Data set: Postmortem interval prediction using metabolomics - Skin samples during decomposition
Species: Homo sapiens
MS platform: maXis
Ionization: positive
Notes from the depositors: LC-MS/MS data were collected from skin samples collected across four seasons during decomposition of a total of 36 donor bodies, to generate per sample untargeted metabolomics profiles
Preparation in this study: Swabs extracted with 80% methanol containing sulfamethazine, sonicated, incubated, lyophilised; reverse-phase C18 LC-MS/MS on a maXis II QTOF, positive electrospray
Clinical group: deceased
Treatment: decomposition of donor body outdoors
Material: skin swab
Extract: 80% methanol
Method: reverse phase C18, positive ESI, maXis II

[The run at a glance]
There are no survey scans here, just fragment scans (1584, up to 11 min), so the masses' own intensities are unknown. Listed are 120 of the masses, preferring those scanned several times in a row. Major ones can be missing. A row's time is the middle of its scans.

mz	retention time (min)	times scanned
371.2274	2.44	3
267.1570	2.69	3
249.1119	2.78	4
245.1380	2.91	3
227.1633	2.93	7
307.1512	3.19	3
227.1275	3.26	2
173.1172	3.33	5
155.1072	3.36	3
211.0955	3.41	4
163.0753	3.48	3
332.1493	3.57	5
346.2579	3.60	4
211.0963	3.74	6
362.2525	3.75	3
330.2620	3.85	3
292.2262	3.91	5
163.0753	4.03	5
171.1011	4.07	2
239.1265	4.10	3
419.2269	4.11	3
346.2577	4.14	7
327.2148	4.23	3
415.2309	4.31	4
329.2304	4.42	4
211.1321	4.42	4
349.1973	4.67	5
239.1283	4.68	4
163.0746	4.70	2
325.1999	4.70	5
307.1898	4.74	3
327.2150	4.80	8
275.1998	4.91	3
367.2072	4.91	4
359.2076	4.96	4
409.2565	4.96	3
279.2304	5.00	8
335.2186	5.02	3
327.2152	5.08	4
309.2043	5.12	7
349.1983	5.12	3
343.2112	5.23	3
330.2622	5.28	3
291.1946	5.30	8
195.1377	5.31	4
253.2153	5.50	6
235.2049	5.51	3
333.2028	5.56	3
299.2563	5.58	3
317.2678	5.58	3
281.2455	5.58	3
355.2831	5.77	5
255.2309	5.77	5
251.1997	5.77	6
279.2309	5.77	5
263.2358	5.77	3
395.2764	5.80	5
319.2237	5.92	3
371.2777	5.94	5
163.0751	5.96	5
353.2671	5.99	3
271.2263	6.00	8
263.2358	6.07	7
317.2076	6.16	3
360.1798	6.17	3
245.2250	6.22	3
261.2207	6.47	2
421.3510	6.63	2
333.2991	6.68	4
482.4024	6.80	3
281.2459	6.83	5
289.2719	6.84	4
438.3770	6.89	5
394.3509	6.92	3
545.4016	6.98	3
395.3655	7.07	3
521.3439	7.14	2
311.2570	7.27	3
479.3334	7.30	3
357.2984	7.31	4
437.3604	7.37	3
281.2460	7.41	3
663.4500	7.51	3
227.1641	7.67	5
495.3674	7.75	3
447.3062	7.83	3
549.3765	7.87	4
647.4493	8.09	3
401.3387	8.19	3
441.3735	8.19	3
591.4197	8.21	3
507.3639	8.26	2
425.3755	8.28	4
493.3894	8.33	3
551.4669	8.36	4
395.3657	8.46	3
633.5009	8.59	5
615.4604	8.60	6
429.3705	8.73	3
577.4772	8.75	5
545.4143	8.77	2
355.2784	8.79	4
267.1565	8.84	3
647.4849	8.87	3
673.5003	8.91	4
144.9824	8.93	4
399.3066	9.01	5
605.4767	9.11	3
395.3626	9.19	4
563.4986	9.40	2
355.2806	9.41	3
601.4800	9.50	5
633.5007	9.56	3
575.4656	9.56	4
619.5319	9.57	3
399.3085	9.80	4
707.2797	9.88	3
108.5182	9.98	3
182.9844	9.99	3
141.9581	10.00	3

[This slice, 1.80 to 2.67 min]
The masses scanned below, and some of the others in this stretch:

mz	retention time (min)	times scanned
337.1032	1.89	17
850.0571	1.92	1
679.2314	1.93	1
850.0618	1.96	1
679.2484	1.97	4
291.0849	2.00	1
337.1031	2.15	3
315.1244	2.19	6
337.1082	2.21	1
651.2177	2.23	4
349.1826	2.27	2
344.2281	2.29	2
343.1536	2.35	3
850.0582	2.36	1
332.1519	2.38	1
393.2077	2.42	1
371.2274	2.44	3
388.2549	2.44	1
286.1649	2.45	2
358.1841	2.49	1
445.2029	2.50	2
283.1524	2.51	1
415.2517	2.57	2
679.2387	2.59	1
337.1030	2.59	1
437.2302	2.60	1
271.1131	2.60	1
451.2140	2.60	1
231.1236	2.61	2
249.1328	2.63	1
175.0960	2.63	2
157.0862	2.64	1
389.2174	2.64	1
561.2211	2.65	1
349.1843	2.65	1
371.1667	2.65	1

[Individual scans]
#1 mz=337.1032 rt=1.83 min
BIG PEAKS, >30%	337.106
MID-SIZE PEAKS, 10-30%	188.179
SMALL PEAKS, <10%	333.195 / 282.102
Best ion formula, uncertain: C20H17O5+. A better scan would help confirm this.

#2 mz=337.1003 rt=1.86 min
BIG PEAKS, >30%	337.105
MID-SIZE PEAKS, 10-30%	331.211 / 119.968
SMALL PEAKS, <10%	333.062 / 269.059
Best ion formula, uncertain: C18H18NaO5+. This ion alone may not settle the call.

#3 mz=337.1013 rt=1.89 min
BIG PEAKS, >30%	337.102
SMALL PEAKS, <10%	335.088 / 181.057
Ion formula C18H18NaO5+; adduct and structure open. This ion alone may not settle the call.

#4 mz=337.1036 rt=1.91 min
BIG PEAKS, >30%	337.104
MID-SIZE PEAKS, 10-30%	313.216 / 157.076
Best ion formula, uncertain: C18H18NaO5+. This ion alone may not settle the call.

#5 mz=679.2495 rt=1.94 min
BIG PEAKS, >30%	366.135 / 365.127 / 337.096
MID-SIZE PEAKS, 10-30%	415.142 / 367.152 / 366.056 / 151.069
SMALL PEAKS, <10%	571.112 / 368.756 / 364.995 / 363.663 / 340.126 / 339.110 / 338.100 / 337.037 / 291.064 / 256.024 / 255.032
Best ion formula, uncertain: C35H35N8O5S+. A better scan would help confirm this. Estimated probability 0.58.
Candidates for C35H34N8O5S [M+H]+, with the chance of each: 0.19 [C-]#[N+]C(=Cc1cc2c(s1)-c1ccc(N(C)CCOC(=O)NCc3ccc(COc4nc(N)nc5nc[nH]c45)cc3)cc1C2(C)C)C(=O)OC | 0.06 COC(=O)C(C#N)=Cc1cc2c(s1)-c1ccc(N(C)CCOC(=O)NCc3ccc(COc4nc(N)nc5nc[nH]c45)cc3)cc1C2(C)C | 0.75 not listed

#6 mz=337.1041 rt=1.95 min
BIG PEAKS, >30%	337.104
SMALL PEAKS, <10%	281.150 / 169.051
Likely Diethylene glycol dibenzoate, O=C(OCCOCCOC(=O)c1ccccc1)c1ccccc1 (C18H18O5, [M+Na]+). This ion alone may not settle the call. Estimated probability 0.79.
Fragment ions: 169.051: C8H9O4+ | 337.104: precursor

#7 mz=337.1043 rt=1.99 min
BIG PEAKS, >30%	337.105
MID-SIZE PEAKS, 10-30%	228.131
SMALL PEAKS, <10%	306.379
Best ion formula, uncertain: C18H18NaO5+. A better scan would help confirm this.

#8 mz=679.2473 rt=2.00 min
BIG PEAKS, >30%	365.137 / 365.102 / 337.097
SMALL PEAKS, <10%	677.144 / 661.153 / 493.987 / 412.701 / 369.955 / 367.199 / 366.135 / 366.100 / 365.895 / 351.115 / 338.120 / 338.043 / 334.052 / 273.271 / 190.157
Best ion formula, uncertain: C35H35N8O5S+. A better scan would help confirm this. Estimated probability 0.62.
Candidates for C35H34N8O5S [M+H]+, with the chance of each: 0.21 [C-]#[N+]C(=Cc1cc2c(s1)-c1ccc(N(C)CCOC(=O)NCc3ccc(COc4nc(N)nc5nc[nH]c45)cc3)cc1C2(C)C)C(=O)OC | 0.06 COC(=O)C(C#N)=Cc1cc2c(s1)-c1ccc(N(C)CCOC(=O)NCc3ccc(COc4nc(N)nc5nc[nH]c45)cc3)cc1C2(C)C | 0.73 not listed

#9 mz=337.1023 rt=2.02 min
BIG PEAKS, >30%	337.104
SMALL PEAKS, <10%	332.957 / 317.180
Ion formula C18H18NaO5+; adduct and structure open. This ion alone may not settle the call.

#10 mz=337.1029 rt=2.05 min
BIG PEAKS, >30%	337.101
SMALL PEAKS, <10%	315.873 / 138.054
Best ion formula, uncertain: C18H18NaO5+. A better scan would help confirm this.

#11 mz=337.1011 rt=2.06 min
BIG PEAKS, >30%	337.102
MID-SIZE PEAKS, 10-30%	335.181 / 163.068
Ion formula C18H18NaO5+; adduct and structure open. This ion alone may not settle the call.

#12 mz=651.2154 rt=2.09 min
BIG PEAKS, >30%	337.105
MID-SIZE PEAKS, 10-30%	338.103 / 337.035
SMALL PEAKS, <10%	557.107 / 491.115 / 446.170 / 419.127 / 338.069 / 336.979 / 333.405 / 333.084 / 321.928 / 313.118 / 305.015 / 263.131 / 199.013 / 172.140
Best ion formula, uncertain: C36H36NaO10+. Estimated probability 0.62.
Fragment ions: 263.131: C15H19O4+ | 313.118: C20H18NaO2+ | 333.084: C13H17O10+ | 491.115: C28H20NaO7+

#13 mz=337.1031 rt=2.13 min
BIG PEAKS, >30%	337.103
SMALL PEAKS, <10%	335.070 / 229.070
Ion formula C18H18NaO5+; adduct and structure open. This ion alone may not settle the call.

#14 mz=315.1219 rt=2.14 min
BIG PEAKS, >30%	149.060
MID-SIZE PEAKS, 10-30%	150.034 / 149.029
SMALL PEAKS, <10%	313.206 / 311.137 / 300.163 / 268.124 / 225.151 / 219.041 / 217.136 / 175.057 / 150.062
Likely Diethylene glycol dibenzoate, O=C(OCCOCCOC(=O)c1ccccc1)c1ccccc1 or a close isomer (C18H18O5, [M+H]+). Estimated probability 0.74. Likely class: Benzene and substituted derivatives. A better scan would help confirm this.
Candidates for C18H18O5 [M+H]+, with the chance of each: 0.47 Diethylene glycol dibenzoate, O=C(OCCOCCOC(=O)c1ccccc1)c1ccccc1 | 0.07 O=C(OCCOCCO)c1ccc(C(=O)c2ccccc2)cc1 (in silico) | 0.46 not listed
Fragment ions: 149.060: C9H9O2+

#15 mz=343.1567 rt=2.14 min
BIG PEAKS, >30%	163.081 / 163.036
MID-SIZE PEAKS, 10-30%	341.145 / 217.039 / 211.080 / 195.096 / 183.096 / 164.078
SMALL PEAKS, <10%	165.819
Best ion formula, uncertain: C20H23O5+. A better scan would help confirm this. Much of the strong signal is not assigned to this ion.

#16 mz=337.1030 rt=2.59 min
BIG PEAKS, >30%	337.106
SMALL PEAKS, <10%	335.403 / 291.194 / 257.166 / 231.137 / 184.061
Best ion formula, uncertain: C18H18NaO5+. This ion alone may not settle the call.

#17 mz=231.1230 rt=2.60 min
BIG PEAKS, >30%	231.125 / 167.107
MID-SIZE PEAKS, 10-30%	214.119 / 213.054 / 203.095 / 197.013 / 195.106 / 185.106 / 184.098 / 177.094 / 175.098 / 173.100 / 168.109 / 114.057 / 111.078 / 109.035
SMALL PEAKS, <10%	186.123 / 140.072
Best ion formula, uncertain: C11H19O5+. A better scan would help confirm this.

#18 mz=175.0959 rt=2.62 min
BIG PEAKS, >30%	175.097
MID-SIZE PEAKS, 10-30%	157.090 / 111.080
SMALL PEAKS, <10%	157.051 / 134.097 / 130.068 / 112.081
Ion formula C8H15O4+; adduct and structure open. A better scan would help confirm this.

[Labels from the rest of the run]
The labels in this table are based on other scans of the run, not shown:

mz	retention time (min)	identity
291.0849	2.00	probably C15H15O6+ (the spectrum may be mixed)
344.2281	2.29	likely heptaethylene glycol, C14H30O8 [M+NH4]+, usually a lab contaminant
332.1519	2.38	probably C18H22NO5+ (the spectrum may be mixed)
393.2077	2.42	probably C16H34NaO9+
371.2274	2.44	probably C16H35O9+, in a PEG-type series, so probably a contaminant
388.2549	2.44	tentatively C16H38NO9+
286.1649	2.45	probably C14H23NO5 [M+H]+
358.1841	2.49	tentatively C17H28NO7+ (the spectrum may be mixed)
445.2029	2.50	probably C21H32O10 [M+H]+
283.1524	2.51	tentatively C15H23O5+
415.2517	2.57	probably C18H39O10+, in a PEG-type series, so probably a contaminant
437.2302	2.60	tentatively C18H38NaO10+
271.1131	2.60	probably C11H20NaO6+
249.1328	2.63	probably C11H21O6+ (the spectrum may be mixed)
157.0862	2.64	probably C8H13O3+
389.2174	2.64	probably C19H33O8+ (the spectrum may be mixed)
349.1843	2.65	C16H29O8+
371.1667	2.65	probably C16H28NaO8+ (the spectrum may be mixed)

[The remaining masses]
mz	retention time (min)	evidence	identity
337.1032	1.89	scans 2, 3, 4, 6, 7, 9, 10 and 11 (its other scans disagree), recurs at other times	likely Diethylene glycol dibenzoate, C18H18O5 [M+Na]+, usually a lab contaminant (perhaps background, or a peak's tail)
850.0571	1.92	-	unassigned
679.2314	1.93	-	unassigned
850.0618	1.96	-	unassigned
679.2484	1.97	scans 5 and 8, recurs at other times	tentatively C35H35N8O5S+ (perhaps background, or a peak's tail)
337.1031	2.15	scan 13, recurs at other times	probably C18H18NaO5+ (perhaps background, or a peak's tail)
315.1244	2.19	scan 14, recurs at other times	likely Diethylene glycol dibenzoate or an isomer, C18H18O5 [M+H]+, usually a lab contaminant (perhaps background, or a peak's tail)
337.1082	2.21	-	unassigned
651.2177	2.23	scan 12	tentatively C36H36NaO10+
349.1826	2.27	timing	probably [M+Na]+ of the molecule that gives 344.2281 (likely heptaethylene glycol), usually a lab contaminant
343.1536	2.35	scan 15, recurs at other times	tentatively C20H23O5+ (the spectrum may be mixed) (perhaps background, or a peak's tail)
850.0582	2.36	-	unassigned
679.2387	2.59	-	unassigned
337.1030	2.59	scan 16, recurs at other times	tentatively C18H18NaO5+ (perhaps background, or a peak's tail)
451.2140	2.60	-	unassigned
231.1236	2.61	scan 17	tentatively C11H19O5+
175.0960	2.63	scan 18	probably C8H15O4+
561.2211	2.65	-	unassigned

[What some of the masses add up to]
- At 2.29 min, 2 masses probably come from one molecule, likely heptaethylene glycol (C14H30O8), usually a lab contaminant: 344.2281 [M+NH4]+ and 349.1826 [M+Na]+.